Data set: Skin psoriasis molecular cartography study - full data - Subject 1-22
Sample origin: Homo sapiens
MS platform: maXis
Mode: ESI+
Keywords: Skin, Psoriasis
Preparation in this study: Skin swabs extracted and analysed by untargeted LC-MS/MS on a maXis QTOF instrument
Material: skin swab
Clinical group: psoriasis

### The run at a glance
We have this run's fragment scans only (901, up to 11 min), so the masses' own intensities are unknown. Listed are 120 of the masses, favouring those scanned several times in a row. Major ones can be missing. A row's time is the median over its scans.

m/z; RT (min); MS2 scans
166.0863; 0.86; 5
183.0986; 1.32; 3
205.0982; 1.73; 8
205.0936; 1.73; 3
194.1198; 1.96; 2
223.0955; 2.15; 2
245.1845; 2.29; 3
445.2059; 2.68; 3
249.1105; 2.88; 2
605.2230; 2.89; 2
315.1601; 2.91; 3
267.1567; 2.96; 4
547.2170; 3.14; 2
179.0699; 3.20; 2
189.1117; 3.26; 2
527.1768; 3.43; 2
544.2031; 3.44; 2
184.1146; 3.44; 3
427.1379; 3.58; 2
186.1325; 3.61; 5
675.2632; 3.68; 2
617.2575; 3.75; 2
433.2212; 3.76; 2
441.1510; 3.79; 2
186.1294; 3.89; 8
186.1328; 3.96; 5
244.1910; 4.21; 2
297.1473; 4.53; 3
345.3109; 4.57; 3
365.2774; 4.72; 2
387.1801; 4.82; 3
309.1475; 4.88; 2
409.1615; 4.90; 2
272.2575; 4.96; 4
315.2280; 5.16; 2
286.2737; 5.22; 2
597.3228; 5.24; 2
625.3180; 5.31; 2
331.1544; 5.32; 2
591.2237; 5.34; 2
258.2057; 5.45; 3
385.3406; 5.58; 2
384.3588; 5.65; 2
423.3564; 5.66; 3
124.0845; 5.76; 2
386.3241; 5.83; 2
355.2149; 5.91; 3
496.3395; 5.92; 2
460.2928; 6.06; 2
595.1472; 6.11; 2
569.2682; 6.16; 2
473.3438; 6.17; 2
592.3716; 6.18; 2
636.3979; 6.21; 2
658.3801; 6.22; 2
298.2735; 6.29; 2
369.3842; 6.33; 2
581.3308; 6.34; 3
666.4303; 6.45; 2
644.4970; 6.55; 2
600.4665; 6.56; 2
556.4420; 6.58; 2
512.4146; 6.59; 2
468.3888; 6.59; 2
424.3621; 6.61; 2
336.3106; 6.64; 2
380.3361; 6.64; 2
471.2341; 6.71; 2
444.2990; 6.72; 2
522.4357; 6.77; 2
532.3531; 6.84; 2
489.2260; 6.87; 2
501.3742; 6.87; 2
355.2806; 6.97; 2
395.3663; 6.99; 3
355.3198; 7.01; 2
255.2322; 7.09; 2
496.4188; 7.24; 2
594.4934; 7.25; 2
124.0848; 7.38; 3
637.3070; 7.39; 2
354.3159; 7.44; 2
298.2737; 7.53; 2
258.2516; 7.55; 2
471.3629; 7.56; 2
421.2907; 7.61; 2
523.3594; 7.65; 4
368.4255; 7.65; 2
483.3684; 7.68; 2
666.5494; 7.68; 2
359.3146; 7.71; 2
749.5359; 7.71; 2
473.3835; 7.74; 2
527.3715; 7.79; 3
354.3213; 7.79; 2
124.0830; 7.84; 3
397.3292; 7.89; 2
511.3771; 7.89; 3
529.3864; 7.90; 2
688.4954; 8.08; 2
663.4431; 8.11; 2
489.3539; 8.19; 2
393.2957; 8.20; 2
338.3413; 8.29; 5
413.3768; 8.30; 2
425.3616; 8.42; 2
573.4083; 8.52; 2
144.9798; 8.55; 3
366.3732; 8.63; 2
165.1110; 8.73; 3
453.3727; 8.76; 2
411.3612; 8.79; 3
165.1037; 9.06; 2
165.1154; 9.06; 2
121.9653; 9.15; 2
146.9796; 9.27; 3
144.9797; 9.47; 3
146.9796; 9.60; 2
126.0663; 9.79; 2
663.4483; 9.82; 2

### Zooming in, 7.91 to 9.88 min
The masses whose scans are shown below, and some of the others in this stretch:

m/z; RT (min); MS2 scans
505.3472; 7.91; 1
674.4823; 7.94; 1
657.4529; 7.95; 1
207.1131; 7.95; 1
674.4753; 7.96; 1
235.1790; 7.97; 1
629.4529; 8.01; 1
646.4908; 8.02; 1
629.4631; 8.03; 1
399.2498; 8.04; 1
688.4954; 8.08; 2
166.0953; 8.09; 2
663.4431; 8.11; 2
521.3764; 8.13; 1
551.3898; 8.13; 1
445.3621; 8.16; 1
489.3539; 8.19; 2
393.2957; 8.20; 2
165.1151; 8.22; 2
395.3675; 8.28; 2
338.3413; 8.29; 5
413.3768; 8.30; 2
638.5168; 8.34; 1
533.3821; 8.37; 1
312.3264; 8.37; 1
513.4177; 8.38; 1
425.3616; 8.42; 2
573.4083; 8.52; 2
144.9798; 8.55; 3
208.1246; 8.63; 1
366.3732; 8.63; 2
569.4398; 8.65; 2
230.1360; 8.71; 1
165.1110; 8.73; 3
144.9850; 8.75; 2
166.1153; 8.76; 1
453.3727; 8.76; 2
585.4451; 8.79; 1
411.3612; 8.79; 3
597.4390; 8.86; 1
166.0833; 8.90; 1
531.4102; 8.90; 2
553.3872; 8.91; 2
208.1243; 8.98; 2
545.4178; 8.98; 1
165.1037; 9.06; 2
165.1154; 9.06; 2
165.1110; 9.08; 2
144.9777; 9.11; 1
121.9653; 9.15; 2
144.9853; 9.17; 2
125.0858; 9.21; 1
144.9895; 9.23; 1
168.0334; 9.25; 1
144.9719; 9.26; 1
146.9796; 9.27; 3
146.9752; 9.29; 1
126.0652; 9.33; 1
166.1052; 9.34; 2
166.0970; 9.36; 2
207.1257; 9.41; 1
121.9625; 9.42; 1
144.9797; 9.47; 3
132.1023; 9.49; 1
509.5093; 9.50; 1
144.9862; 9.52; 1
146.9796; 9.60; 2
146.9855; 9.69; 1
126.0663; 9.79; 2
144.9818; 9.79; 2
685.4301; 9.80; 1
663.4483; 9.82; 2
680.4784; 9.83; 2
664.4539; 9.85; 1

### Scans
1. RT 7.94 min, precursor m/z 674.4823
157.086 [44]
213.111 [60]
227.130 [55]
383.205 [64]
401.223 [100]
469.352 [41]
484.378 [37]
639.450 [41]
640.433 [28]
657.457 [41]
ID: Ion formula C36H68NO10+; adduct and structure open. Likely class: Glycerolipids. This scan alone may not settle the call.
Peaks:
  657.457: C36H65O10+ (NH3 lost)
  639.450: C36H63O9+ (H2O + NH3 lost)
  469.352: C27H49O6+
  227.130: C15H17NO+•
  213.111: C11H17O4+
  157.086: C8H13O3+

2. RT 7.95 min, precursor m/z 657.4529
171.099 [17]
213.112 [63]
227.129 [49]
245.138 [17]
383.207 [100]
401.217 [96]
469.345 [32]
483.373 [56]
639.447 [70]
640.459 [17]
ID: Tentative composition C36H65O10+.
Peaks:
  639.447: C36H63O9+ (H2O lost)
  401.217: C20H33O8+
  383.207: C20H31O7+
  245.138: C12H21O5+
  227.129: C12H19O4+
  213.112: C11H17O4+

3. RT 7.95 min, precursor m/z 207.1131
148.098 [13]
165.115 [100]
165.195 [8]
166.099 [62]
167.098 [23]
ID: Tentative composition C11H15N2O2+. Another ion of the same compound would help confirm this.
Peaks:
  166.099: C10H14O2+•
  165.115: C10H15NO+•

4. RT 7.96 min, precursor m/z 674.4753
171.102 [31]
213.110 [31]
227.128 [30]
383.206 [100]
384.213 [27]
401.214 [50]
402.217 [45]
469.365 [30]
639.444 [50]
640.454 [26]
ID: Not annotated.

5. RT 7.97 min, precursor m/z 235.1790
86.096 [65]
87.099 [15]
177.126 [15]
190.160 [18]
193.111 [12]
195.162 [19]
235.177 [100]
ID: By mass alone: 86.096 C5H12N+. Possible markers: 86.096 (leucine or isoleucine immonium). Ranked ion formulas (unconfirmed): C14H23N2O+ 0.41.

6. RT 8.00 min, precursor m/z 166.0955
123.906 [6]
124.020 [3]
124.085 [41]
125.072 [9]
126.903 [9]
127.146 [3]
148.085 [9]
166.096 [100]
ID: Tentative composition C6H13N3NaO+. This scan alone may not settle the call.
Peaks:
  166.096: C6H13N3NaO+ precursor
  148.085: C6H11N3Na+ (H2O lost)
  125.072: C6H9N2O+
  124.085: C4H11N3Na+ (C2H2O lost)

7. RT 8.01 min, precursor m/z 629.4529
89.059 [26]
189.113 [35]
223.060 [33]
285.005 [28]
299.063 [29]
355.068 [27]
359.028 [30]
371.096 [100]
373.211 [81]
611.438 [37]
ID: By mass alone: 89.059 C4H9O2+. Possible markers: 89.059 (polyethylene glycol unit).

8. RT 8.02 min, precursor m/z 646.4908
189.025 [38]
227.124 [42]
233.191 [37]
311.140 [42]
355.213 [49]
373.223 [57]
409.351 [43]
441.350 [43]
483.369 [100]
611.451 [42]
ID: Tentative composition C35H68NO9+. Another ion of the same compound would help confirm this.

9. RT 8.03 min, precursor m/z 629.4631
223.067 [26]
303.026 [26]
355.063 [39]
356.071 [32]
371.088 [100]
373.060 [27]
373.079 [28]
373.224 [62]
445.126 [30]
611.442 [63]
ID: Tentative composition C35H65O9+. This scan alone may not settle the call. Some main peaks are unassigned, so the spectrum may be mixed.

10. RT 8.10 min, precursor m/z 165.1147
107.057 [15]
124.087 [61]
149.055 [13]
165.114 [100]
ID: Tentative composition C8H13N4+. This scan alone may not settle the call.
Peaks:
  165.114: C8H13N4+ precursor
  124.087: C6H10N3+ (C2H3N lost)

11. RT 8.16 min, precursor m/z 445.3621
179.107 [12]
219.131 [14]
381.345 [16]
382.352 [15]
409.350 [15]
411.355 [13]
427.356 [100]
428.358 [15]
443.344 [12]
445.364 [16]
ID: Precursor loses CH2O2 + H2O to 381.345. Ranked ion formulas (unconfirmed): C24H49N2O5+ 0.23.

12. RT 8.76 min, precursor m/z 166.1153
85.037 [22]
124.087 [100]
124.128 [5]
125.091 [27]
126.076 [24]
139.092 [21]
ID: Tentative composition C8H13N4+. The selected precursor is its M+1 isotope peak.

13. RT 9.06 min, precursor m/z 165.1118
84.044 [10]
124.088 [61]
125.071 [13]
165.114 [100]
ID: Tentative composition C8H13N4+.
Peaks:
  165.114: C8H13N4+ precursor
  124.088: C6H10N3+ (C2H3N lost)

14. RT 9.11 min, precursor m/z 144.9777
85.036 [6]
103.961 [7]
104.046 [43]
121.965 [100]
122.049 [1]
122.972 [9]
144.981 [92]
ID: Reads as inorganic or metal-containing ion.

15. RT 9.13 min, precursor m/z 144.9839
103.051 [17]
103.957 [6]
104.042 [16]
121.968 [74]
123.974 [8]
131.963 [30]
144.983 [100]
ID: Tentative composition C5H2N2NaS+. This scan alone may not settle the call. Some main peaks are unassigned, so the spectrum may be mixed.

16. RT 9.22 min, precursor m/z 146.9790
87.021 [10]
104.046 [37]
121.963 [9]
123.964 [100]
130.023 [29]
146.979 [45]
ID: Reads as inorganic or metal-containing ion.

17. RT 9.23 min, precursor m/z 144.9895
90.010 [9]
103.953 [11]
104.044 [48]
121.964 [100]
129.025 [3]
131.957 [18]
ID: Reads as inorganic or metal-containing ion.

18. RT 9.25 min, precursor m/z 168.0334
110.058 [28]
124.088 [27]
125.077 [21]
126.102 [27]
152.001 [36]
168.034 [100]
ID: Tentative composition C5H6N5S+.

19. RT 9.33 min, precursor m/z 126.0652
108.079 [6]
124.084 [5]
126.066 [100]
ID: Tentative composition C5H8N3O+.

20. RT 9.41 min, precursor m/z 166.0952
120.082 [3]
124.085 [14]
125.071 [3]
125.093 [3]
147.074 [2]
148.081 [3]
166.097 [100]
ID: Precursor loses C2H2O to 124.085.

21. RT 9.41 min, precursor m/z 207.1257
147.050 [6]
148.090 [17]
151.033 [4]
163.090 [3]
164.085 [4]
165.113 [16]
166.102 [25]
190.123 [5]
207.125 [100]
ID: Tentative composition C10H15N4O+. This scan alone may not settle the call.

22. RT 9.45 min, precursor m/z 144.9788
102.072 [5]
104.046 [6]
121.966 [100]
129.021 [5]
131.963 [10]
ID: Reads as inorganic or metal-containing ion. This scan alone may not settle the call.

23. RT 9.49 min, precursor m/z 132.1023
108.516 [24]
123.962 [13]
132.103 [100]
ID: Tentative composition C6H14NO2+. This scan alone may not settle the call.

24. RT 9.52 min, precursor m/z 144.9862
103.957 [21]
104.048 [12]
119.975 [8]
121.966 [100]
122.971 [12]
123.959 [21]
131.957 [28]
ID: Reads as inorganic or metal-containing ion.

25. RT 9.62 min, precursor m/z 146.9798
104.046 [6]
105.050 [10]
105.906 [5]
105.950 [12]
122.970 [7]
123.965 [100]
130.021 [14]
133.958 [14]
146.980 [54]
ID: Reads as inorganic or metal-containing ion.

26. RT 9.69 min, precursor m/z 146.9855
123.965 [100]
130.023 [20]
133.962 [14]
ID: Reads as inorganic or metal-containing ion. This scan alone may not settle the call.

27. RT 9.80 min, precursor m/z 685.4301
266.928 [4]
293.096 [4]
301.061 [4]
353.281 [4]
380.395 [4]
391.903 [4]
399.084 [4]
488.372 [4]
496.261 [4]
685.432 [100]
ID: Tentative composition C42H63NaO4P+. Another ion of the same compound would help confirm this.

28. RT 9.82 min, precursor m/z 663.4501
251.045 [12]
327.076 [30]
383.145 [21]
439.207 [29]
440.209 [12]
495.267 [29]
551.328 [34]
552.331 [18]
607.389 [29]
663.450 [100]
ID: Likely Tris(2,4-di-tert-butylphenyl)phosphate, CC(C)(C)c1ccc(OP(=O)(Oc2ccc(C(C)(C)C)cc2C(C)(C)C)Oc2ccc(C(C)(C)C)cc2C(C)(C)C)c(C(C)(C)C)c1 (C42H63O4P, [M+H]+). Likely class: Organic phosphoric acids and derivatives.
Peaks:
  663.450: C42H64O4P+ precursor
  607.389: C38H56O4P+ (C4H8 lost)
  551.328: C34H48O4P+
  495.267: C30H40O4P+
  327.076: C18H16O4P+
  251.045: C12H12O4P+
Possible structures for C42H63O4P [M+H]+ (probability):
  Tris(2,4-di-tert-butylphenyl)phosphate, CC(C)(C)c1ccc(OP(=O)(Oc2ccc(C(C)(C)C)cc2C(C)(C)C)Oc2ccc(C(C)(C)C)cc2C(C)(C)C)c(C(C)(C)C)c1: 80%
  not listed: 20%

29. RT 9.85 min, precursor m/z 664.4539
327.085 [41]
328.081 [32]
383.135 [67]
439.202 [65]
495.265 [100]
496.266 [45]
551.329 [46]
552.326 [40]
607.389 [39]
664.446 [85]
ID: Tentative composition C42H64O4P+. The selected precursor is its M+1 isotope peak.

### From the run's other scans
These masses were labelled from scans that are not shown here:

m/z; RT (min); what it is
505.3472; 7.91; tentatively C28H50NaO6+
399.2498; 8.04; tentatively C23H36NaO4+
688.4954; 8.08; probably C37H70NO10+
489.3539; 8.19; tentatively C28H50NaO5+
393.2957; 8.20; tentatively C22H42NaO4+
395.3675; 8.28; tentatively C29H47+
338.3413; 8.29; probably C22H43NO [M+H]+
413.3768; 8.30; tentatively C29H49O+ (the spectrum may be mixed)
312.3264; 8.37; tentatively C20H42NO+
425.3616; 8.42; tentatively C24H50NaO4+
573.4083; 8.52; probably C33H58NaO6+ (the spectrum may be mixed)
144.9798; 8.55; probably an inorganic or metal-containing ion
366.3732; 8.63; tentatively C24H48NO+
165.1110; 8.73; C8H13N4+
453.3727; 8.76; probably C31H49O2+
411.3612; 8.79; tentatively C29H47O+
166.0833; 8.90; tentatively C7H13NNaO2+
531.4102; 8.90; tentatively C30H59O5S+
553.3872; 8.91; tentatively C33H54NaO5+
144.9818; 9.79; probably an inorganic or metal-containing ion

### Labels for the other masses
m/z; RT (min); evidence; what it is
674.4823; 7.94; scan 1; probably C36H68NO10+
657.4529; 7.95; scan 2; tentatively C36H65O10+
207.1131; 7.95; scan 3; tentatively C11H15N2O2+
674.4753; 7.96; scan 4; unassigned
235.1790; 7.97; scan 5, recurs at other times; unassigned (perhaps background, or a peak's tail)
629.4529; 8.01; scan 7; unassigned
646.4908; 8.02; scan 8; tentatively C35H68NO9+
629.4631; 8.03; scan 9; tentatively C35H65O9+ (the spectrum may be mixed)
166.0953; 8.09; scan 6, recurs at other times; tentatively C6H13N3NaO+ (perhaps background, or a peak's tail)
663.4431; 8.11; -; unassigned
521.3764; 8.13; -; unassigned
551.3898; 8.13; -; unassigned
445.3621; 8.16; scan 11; unassigned
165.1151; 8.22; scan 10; tentatively C8H13N4+
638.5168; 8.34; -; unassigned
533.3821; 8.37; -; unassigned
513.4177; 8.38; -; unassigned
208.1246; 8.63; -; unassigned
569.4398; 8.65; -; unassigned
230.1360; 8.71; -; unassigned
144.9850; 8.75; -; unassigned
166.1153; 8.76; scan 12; perhaps an isotope peak of C8H13N4+
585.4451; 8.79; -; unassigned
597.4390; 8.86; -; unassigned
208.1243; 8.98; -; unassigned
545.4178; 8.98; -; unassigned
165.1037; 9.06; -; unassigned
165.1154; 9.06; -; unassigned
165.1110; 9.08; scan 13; tentatively C8H13N4+
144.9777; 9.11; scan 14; probably an inorganic or metal-containing ion
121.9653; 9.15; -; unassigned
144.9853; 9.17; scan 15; tentatively C5H2N2NaS+ (the spectrum may be mixed)
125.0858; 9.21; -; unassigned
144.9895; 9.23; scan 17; probably an inorganic or metal-containing ion
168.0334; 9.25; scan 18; tentatively C5H6N5S+
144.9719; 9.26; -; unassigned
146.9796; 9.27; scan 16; probably an inorganic or metal-containing ion
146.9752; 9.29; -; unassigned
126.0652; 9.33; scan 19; tentatively C5H8N3O+
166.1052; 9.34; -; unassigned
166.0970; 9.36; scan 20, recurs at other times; unassigned (perhaps background, or a peak's tail)
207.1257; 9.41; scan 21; tentatively C10H15N4O+
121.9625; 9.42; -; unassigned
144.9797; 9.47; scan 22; probably an inorganic or metal-containing ion
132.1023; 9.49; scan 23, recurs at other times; tentatively C6H14NO2+ (perhaps background, or a peak's tail)
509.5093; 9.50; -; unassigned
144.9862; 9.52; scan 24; probably an inorganic or metal-containing ion
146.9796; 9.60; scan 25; probably an inorganic or metal-containing ion
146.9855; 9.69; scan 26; probably an inorganic or metal-containing ion
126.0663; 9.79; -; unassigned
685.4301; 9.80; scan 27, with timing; probably [M+Na]+ of the molecule that gives 663.4483 (likely Tris(2,4-di-tert-butylphenyl)phosphate), usually a lab contaminant
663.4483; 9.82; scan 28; likely Tris(2,4-di-tert-butylphenyl)phosphate, C42H63O4P [M+H]+, usually a lab contaminant
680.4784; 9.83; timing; probably [M+NH4]+ of the molecule that gives 663.4483 (likely Tris(2,4-di-tert-butylphenyl)phosphate), usually a lab contaminant
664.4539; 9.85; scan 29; perhaps an isotope peak of C42H64O4P+

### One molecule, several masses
- At 9.82 min, 3 masses probably come from one molecule, likely Tris(2,4-di-tert-butylphenyl)phosphate (C42H63O4P), usually a lab contaminant: 663.4483 [M+H]+, 685.4301 [M+Na]+ and 680.4784 [M+NH4]+.